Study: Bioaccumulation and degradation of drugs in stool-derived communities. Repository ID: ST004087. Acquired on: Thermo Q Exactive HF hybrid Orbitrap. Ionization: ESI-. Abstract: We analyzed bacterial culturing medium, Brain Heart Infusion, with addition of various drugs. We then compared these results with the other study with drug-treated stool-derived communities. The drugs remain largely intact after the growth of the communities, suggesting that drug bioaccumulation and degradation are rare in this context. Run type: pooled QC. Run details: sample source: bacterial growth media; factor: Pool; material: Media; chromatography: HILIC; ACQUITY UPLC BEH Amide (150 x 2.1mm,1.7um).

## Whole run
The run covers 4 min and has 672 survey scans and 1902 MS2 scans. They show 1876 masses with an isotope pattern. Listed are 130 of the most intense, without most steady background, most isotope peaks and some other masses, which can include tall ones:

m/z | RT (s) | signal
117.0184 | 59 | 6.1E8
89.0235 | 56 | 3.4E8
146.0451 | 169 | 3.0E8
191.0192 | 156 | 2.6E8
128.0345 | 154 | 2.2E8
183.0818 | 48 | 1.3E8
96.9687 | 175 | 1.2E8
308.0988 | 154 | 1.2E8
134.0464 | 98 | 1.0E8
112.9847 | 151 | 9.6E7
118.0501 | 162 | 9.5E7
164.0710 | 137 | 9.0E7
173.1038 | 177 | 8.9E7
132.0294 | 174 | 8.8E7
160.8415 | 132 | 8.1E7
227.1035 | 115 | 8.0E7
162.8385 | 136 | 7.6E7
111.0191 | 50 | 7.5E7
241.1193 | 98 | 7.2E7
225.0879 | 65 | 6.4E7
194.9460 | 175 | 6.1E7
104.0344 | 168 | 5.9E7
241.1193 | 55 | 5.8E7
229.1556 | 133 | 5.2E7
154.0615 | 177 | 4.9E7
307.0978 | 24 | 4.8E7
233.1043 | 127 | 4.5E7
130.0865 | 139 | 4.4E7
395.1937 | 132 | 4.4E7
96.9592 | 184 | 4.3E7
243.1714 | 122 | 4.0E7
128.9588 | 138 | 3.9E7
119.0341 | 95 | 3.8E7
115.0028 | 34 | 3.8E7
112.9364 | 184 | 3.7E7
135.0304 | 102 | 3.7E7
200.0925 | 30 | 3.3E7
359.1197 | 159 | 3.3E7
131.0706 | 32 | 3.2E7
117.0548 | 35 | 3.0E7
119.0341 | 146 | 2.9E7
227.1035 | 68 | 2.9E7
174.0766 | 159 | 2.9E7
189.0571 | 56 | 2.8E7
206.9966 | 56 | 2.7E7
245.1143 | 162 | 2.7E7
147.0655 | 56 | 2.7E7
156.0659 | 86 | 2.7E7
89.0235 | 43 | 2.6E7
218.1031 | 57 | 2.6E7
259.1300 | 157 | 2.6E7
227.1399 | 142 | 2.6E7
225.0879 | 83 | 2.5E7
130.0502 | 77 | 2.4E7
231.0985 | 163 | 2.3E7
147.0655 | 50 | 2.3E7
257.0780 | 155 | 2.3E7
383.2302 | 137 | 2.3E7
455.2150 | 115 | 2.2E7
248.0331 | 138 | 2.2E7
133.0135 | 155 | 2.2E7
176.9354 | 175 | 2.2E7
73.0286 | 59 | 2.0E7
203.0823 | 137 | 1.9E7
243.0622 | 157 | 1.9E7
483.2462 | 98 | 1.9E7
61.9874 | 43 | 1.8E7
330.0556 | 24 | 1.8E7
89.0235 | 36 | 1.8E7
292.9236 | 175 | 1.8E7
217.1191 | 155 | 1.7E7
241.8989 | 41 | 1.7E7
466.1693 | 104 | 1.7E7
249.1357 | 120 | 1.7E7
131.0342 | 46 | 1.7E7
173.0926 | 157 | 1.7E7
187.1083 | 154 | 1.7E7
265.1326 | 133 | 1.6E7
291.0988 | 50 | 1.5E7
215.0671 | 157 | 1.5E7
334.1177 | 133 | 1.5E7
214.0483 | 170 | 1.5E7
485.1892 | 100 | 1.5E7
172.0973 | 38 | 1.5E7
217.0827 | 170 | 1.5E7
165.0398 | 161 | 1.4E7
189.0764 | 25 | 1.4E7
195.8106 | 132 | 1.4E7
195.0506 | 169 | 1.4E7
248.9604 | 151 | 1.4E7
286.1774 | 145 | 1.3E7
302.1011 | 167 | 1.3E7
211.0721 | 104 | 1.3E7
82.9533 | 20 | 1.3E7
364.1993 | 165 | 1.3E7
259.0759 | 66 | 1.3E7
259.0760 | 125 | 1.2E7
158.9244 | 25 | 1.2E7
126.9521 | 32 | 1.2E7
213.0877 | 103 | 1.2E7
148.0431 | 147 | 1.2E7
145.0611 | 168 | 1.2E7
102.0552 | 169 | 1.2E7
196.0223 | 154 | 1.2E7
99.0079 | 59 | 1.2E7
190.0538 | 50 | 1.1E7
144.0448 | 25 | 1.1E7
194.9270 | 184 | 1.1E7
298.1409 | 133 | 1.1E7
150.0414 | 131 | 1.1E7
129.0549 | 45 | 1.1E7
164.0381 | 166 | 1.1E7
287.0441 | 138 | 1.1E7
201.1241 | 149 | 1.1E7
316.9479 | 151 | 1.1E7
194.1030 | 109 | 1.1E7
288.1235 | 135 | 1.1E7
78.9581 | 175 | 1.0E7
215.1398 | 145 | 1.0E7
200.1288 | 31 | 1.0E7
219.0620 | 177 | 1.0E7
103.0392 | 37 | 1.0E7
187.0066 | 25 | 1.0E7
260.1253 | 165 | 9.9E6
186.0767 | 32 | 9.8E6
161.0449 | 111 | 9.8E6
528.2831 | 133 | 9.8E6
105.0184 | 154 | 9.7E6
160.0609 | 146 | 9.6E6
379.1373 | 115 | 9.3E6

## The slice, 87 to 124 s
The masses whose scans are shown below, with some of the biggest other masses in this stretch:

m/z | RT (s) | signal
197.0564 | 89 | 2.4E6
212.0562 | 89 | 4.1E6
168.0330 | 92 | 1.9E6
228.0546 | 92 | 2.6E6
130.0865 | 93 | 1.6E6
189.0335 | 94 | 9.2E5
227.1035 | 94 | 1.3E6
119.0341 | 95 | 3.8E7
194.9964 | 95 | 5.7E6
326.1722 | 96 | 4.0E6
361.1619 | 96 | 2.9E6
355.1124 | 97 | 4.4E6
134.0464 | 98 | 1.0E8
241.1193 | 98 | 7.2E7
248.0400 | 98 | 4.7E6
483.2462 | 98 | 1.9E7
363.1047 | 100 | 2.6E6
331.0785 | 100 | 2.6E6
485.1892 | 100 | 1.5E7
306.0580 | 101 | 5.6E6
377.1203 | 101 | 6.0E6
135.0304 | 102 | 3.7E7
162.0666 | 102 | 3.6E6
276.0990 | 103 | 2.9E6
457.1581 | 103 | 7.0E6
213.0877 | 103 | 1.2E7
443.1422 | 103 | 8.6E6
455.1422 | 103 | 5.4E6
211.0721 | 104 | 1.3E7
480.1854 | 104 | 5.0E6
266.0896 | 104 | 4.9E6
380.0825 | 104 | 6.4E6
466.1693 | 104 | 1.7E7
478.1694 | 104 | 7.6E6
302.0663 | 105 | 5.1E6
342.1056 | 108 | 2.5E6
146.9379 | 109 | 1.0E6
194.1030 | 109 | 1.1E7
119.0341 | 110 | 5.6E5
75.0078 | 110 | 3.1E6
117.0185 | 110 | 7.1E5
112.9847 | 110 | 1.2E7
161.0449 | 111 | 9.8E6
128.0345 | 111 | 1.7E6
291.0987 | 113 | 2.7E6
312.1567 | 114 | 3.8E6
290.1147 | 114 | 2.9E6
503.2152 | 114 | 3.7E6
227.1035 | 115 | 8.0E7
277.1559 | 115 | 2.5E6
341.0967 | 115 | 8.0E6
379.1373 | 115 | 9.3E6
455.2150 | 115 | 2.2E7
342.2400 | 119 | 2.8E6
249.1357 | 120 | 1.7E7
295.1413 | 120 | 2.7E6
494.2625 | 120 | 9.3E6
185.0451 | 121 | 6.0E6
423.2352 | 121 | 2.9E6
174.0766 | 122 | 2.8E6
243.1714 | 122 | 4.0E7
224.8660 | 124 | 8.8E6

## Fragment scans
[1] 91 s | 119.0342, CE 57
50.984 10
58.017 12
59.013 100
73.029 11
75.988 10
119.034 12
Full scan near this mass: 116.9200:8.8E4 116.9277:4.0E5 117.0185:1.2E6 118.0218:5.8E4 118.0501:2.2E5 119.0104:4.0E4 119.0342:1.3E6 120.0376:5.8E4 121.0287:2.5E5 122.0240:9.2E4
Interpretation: Ion formula C4H7O4-; adduct and structure open.
Annotated peaks: m/z 59.013 C2H3O2-; m/z 73.029 C3H5O2-; m/z 119.034 precursor

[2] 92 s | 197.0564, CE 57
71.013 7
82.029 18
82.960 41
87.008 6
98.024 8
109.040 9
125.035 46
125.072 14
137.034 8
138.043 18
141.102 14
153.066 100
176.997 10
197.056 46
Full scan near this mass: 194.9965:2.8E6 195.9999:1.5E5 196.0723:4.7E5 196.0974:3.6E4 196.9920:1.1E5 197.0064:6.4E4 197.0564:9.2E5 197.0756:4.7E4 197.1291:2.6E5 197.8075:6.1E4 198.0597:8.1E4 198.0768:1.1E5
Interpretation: Likely formula C8H10N2O4 ([M-H]-, ion C8H9N2O4-).
Structure candidates for C8H10N2O4 [M-H]-, most likely first: 3-(6-methyl-2,4-dioxo-1H-pyrimidin-5-yl)propanoic acid, Cc1[nH]c(=O)[nH]c(=O)c1CCC(=O)O 12%; C=C1NC(=O)C(CCC(=O)O)NC1=O (in silico) 11%; Cc1nc(O)c(CCC(=O)O)c(=O)[nH]1 (in silico) 3%; CC=C1NC(=O)C(CC(=O)O)NC1=O (in silico) 3%; something else 71%
Annotated peaks: m/z 71.013 C3H3O2-; m/z 82.029 C4H4NO-; m/z 87.008 C3H3O3-; m/z 98.024 C4H4NO2-; m/z 109.040 C5H5N2O-; m/z 125.035 C5H5N2O2-; m/z 125.072 C6H9N2O-; m/z 137.034 C6H5N2O2-; m/z 153.066 C7H9N2O2-; m/z 197.056 precursor

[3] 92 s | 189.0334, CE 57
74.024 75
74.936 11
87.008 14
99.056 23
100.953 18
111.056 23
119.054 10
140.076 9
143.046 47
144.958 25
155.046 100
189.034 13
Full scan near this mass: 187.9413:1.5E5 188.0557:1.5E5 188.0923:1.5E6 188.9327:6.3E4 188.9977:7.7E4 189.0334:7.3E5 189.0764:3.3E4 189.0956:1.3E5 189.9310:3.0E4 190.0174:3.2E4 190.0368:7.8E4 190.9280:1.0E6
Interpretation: Likely formula C6H10N2O3S ([M-H]-, ion C6H9N2O3S-).
Structure candidates for C6H10N2O3S [M-H]-, most likely first: 2-[[(4R)-1,3-thiazolidine-4-carbonyl]amino]acetic acid, O=C(O)CNC(=O)C1CSCN1 (in silico) 23%; something else 77%
Annotated peaks: m/z 74.024 C2H4NO2-; m/z 87.008 C3H3O3-; m/z 99.056 C4H7N2O-; m/z 111.056 C5H7N2O-; m/z 143.046 C5H7N2O3-; m/z 155.046 C6H7N2O3-; m/z 189.034 precursor

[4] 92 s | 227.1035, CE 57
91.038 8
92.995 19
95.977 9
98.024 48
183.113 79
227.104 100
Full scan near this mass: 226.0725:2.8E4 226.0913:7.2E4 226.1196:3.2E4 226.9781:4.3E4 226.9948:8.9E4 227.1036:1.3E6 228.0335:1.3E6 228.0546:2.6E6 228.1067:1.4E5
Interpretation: Likely formula C10H16N2O4 ([M-H]-, ion C10H15N2O4-).
Structure candidates for C10H16N2O4 [M-H]-, most likely first: CC(C)CC1NC(=O)C(CC(=O)O)NC1=O 7%; 2-(5-butan-2-yl-3,6-dioxopiperazin-2-yl)acetic acid, CCC(C)C1NC(=O)C(CC(=O)O)NC1=O (in silico) 4%; something else 89%
Annotated peaks: m/z 98.024 C4H4NO2-; m/z 183.113 C9H15N2O2-; m/z 227.104 precursor

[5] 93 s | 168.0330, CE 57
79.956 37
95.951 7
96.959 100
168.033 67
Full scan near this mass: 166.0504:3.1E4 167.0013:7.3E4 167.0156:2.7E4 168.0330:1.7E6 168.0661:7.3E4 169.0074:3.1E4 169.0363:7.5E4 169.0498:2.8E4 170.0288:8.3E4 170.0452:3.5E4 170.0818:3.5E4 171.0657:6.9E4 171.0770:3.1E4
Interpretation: Ion formula C4H10NO4S-; adduct and structure open. Likely class: Organic sulfuric acids and derivatives.
Annotated peaks: m/z 96.959 HO4S-; m/z 168.033 precursor

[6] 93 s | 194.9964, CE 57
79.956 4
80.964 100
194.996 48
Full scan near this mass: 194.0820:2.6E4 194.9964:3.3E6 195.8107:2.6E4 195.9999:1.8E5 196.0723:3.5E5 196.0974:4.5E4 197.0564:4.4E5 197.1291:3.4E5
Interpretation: Likely formula C5H8O6S ([M-H]-, ion C5H7O6S-).
Structure candidates for C5H8O6S [M-H]-, most likely first: O=C(O)C(=O)CCCS(=O)(=O)O (in silico) 7%; 2-oxo-4-sulfopentanoic acid, CC(CC(=O)C(=O)O)S(=O)(=O)O 5%; COC(=O)C(=O)CCS(=O)(=O)O (in silico) 3%; something else 85%
Annotated peaks: m/z 80.964 HO3S-; m/z 194.996 precursor

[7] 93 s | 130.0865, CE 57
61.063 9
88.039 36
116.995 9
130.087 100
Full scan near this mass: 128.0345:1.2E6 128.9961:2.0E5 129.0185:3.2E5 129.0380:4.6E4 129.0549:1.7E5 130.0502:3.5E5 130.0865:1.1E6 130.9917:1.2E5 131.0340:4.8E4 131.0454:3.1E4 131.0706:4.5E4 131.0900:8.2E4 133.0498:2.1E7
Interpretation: Ion formula C6H12NO2-; adduct and structure open.
Annotated peaks: m/z 88.039 C3H6NO2-; m/z 130.087 precursor

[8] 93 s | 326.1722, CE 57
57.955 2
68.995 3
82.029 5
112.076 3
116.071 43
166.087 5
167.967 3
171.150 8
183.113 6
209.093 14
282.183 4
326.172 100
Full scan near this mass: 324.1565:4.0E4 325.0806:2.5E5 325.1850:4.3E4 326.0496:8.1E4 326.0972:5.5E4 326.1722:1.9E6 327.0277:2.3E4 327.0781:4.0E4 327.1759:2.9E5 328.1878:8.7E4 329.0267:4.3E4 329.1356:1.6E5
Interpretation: Ion formula C15H24N3O5-; adduct and structure open.
Annotated peaks: m/z 82.029 C4H4NO-; m/z 112.076 C6H10NO-; m/z 116.071 C5H10NO2-; m/z 166.087 C9H12NO2-; m/z 171.150 C9H19N2O-; m/z 183.113 C9H15N2O2-; m/z 209.093 C10H13N2O3-; m/z 282.183 C14H24N3O3-; m/z 326.172 precursor

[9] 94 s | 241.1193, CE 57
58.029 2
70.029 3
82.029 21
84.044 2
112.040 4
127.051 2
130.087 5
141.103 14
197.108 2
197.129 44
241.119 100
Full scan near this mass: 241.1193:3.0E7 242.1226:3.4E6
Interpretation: Ion formula C11H17N2O4-; adduct and structure open. Likely class: Carboxylic acids and derivatives.
Annotated peaks: m/z 70.029 C3H4NO-; m/z 82.029 C4H4NO-; m/z 84.044 C4H6NO-; m/z 112.040 C5H6NO2-; m/z 127.051 C5H7N2O2-; m/z 130.087 C6H12NO2-; m/z 141.103 C7H13N2O-; m/z 197.129 C10H17N2O2-; m/z 241.119 precursor

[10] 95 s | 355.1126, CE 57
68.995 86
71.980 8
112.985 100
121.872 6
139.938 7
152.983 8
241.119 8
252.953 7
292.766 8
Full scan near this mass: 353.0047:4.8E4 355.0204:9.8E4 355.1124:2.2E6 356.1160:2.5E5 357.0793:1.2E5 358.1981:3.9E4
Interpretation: Comes out with scan 9, and the two masses fit one molecule, C11H18N2O4, as [M-H]- there and [M+CF3COO]- here. So this ion is probably C13H18F3N2O6-.
Annotated peaks: m/z 68.995 CF3-; m/z 112.985 C2F3O2-

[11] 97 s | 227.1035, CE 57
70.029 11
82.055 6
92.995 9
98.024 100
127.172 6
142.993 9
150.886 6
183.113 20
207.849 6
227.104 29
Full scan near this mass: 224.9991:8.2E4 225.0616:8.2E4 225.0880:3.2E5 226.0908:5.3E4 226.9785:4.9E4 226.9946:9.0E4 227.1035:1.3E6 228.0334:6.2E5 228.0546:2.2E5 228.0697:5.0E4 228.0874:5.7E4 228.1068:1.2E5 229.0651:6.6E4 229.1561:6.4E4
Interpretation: Likely formula C10H16N2O4 ([M-H]-, ion C10H15N2O4-).
Annotated peaks: m/z 70.029 C3H4NO-; m/z 98.024 C4H4NO2-; m/z 183.113 C9H15N2O2-; m/z 227.104 precursor

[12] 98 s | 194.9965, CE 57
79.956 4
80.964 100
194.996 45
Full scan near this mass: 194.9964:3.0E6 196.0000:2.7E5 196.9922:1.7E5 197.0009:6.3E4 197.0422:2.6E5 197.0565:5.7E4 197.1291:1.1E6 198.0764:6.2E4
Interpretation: Likely formula C5H8O6S ([M-H]-, ion C5H7O6S-).
Structure candidates for C5H8O6S [M-H]-, most likely first: O=C(O)C(=O)CCCS(=O)(=O)O (in silico) 7%; 2-oxo-4-sulfopentanoic acid, CC(CC(=O)C(=O)O)S(=O)(=O)O 5%; COC(=O)C(=O)CCS(=O)(=O)O (in silico) 3%; something else 85%
Annotated peaks: m/z 80.964 HO3S-; m/z 194.996 precursor

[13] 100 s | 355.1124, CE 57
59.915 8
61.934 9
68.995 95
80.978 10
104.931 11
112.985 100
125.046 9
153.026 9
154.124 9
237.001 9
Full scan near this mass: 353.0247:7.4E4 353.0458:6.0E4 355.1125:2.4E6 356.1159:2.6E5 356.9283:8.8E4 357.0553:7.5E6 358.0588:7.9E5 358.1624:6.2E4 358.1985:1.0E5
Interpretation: Elutes with scan 9, and the two masses fit one molecule, C11H18N2O4, as [M-H]- there and [M+CF3COO]- here. The ion is then C13H18F3N2O6-.
Annotated peaks: m/z 68.995 CF3-; m/z 112.985 C2F3O2-; m/z 125.046 C3H9O5-; m/z 153.026 C7H3F2N2-; m/z 154.124 C9H16NO-; m/z 237.001 C8H4F3O5-

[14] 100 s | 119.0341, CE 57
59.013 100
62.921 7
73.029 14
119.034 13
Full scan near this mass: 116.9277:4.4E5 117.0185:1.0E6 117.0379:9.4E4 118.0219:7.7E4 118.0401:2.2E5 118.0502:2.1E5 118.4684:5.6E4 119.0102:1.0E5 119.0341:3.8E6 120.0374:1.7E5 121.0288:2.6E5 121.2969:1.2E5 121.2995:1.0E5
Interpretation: Ion formula C4H7O4-; adduct and structure open.
Annotated peaks: m/z 59.013 C2H3O2-; m/z 73.029 C3H5O2-; m/z 119.034 precursor

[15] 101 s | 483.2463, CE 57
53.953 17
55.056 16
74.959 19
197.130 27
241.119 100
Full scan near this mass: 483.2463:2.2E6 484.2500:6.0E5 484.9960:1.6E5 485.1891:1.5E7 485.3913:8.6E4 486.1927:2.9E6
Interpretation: Comes out with scan 10, and the two masses fit one molecule, C11H18N2O4, as [M+CF3COO]- there and [2M-H]- here. That would make the ion C22H35N4O8-.
Annotated peaks: m/z 241.119 C11H17N2O4-

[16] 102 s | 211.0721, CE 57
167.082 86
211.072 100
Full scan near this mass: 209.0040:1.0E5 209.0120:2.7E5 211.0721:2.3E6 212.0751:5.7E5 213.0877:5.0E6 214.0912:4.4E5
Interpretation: Likely formula C9H12N2O4 ([M-H]-, ion C9H11N2O4-).
Annotated peaks: m/z 167.082 C8H11N2O2-; m/z 211.072 precursor

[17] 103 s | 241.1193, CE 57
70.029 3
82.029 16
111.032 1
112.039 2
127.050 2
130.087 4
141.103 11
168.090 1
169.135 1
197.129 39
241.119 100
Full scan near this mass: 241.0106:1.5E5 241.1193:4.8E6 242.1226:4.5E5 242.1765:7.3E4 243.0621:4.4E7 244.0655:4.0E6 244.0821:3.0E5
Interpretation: Appears at about the same time as scan 10, and the two masses fit one molecule, C11H18N2O4, as [M+CF3COO]- there and [M-H]- here. So this ion is probably C11H17N2O4-.
Annotated peaks: m/z 70.029 C3H4NO-; m/z 82.029 C4H4NO-; m/z 112.039 C5H6NO2-; m/z 127.050 C5H7N2O2-; m/z 130.087 C6H12NO2-; m/z 141.103 C7H13N2O-; m/z 197.129 C10H17N2O2-; m/z 241.119 precursor

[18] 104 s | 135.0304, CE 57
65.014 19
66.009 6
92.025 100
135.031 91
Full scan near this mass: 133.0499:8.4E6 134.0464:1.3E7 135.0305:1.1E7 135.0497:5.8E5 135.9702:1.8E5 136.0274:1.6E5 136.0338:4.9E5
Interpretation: Ion formula C5H3N4O-; adduct and structure open. Likely class: Imidazopyrimidines.
Annotated peaks: m/z 65.014 C3HN2-; m/z 92.025 C4H2N3-; m/z 135.031 precursor

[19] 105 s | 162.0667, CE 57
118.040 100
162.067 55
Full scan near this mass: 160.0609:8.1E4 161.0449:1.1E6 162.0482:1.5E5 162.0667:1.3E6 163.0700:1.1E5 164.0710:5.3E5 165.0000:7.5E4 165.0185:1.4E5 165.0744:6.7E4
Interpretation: Likely formula C8H9N3O ([M-H]-, ion C8H8N3O-).
Structure candidates for C8H9N3O [M-H]-, most likely first: 2-(benzotriazol-1-yl)ethanol, OCCn1nnc2ccccc21 13%; something else 87%
Annotated peaks: m/z 118.040 C6H4N3-; m/z 162.067 precursor

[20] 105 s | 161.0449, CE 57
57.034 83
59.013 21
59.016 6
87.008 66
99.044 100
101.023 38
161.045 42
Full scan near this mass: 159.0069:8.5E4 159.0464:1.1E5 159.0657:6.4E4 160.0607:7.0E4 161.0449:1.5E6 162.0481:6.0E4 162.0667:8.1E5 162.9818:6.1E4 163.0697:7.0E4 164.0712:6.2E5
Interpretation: Ion formula C6H9O5-; adduct and structure open.
Annotated peaks: m/z 57.034 C3H5O-; m/z 59.013 C2H3O2-; m/z 87.008 C3H3O3-; m/z 99.044 C5H7O2-; m/z 101.023 C4H5O3-; m/z 161.045 precursor

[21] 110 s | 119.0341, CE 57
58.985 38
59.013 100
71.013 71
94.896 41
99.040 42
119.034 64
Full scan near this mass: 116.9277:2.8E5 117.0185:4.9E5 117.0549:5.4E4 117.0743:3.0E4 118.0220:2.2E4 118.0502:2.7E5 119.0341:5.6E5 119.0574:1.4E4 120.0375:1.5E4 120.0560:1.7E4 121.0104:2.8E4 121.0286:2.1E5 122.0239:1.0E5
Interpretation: Tentative composition C4H7O4-.
Annotated peaks: m/z 59.013 C2H3O2-; m/z 71.013 C3H3O2-; m/z 119.034 precursor

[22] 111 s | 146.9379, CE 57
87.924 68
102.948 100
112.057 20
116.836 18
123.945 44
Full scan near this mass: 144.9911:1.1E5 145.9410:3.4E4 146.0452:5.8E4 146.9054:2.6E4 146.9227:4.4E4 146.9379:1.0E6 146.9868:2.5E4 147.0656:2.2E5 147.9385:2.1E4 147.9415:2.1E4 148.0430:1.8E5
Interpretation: Likely iron adduct ion: FeC2H3O4-.

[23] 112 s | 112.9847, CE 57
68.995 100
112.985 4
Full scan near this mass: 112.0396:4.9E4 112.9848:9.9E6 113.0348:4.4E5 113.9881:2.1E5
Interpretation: [M-H]- of C2HF3O2, probably Trifluoroacetic acid, O=C(O)C(F)(F)F.
Structure candidates for C2HF3O2 [M-H]-, most likely first: Trifluoroacetic acid, O=C(O)C(F)(F)F 77%; something else 23%
Annotated peaks: m/z 68.995 CF3-; m/z 112.985 precursor

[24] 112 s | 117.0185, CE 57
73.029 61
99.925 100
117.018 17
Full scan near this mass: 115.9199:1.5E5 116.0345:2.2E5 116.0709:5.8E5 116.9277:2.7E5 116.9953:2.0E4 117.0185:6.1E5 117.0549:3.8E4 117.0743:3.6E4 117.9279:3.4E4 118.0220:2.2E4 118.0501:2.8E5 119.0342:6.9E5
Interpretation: Ion formula C4H5O4-; adduct and structure open.

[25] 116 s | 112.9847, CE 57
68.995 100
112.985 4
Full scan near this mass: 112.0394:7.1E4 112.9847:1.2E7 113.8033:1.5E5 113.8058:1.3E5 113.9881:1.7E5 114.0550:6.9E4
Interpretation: [M-H]- of C2HF3O2, probably Trifluoroacetic acid, O=C(O)C(F)(F)F. A better scan would help confirm this.
Structure candidates for C2HF3O2 [M-H]-, most likely first: Trifluoroacetic acid, O=C(O)C(F)(F)F 77%; something else 23%
Annotated peaks: m/z 68.995 CF3-; m/z 112.985 precursor

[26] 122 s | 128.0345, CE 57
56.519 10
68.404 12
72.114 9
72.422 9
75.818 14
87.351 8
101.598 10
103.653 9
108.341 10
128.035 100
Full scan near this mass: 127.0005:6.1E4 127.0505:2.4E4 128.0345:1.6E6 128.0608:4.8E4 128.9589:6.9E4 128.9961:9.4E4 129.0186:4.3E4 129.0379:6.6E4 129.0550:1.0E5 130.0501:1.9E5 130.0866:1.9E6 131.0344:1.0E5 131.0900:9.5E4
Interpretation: Tentative composition C5H6NO3-. A better scan would help confirm this.

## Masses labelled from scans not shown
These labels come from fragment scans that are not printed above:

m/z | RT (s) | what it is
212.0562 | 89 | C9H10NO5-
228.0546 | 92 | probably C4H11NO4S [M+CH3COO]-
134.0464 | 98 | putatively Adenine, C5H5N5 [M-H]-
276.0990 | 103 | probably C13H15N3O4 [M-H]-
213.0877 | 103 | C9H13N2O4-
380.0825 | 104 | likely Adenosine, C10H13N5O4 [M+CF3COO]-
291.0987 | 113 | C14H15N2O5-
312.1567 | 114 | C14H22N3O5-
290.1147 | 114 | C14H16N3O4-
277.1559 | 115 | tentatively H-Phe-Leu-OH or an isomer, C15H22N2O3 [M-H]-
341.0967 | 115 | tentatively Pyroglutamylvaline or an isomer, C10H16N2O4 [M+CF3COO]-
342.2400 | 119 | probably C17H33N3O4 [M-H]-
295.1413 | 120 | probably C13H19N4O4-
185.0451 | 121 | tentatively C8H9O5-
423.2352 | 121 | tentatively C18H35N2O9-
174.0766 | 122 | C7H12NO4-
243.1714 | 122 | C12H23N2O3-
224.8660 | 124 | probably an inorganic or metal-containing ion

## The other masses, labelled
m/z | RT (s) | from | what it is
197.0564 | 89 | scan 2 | probably C8H10N2O4 [M-H]-
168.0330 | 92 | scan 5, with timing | probably [M-H]- of the molecule that gives 228.0546 (C4H11NO4S)
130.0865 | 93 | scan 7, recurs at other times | C6H12NO2- (perhaps background, or a peak's tail)
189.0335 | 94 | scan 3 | probably C6H10N2O3S [M-H]-
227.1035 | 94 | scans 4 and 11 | probably C10H16N2O4 [M-H]-
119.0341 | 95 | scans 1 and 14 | C4H7O4-
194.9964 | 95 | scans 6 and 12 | probably C5H8O6S [M-H]-
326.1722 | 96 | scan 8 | C15H24N3O5-
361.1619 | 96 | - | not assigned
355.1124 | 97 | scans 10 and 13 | probably C11H18N2O4 [M+CF3COO]-
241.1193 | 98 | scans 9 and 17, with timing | probably [M-H]- of the molecule that gives 355.1124 (C11H18N2O4)
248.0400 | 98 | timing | probably [M+CF3COO]- of the molecule that gives 134.0464 (putatively Adenine)
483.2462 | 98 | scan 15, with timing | probably [2M-H]- of the molecule that gives 355.1124 (C11H18N2O4)
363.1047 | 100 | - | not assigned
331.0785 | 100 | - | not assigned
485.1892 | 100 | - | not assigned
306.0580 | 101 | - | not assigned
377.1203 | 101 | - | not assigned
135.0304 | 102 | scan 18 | C5H3N4O-
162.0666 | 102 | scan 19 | probably C8H9N3O [M-H]-
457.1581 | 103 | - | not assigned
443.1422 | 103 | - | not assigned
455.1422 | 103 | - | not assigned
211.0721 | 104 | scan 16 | probably C9H12N2O4 [M-H]-
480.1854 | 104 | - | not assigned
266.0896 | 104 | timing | probably [M-H]- of the molecule that gives 380.0825 (likely Adenosine)
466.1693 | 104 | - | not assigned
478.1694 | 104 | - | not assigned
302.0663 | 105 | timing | probably [M+Cl]- of the molecule that gives 380.0825 (likely Adenosine)
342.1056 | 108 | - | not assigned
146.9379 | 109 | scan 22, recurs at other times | probably an iron adduct ion (perhaps background, or a peak's tail)
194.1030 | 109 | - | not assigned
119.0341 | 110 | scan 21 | tentatively C4H7O4-
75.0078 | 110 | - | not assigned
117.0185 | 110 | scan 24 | probably C4H5O4-
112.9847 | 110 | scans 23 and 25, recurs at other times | likely Trifluoroacetic acid, C2HF3O2 [M-H]-, usually a lab contaminant (perhaps background, or a peak's tail)
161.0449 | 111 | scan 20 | C6H9O5-
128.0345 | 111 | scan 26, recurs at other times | tentatively C5H6NO3- (perhaps background, or a peak's tail)
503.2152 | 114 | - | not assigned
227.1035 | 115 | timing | probably [M-H]- of the molecule that gives 341.0967 (tentatively Pyroglutamylvaline or an isomer)
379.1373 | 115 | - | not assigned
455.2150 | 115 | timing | probably [2M-H]- of the molecule that gives 341.0967 (tentatively Pyroglutamylvaline or an isomer)
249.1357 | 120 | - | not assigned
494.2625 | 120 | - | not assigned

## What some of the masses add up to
- At 92 s, 2 masses probably come from one molecule, C4H11NO4S: 228.0546 [M+CH3COO]- and 168.0330 [M-H]-.
- At 97 s, 3 masses probably come from one molecule, C11H18N2O4: 355.1124 [M+CF3COO]-, 241.1193 [M-H]- and 483.2462 [2M-H]-.
- At 98 s, 2 masses probably come from one molecule, putatively Adenine (C5H5N5): 134.0464 [M-H]- and 248.0400 [M+CF3COO]-.
- At 104 s, 3 masses probably come from one molecule, likely Adenosine (C10H13N5O4): 380.0825 [M+CF3COO]-, 266.0896 [M-H]- and 302.0663 [M+Cl]-.
- At 115 s, 3 masses probably come from one molecule, tentatively Pyroglutamylvaline or an isomer (C10H16N2O4): 341.0967 [M+CF3COO]-, 227.1035 [M-H]- and 455.2150 [2M-H]-.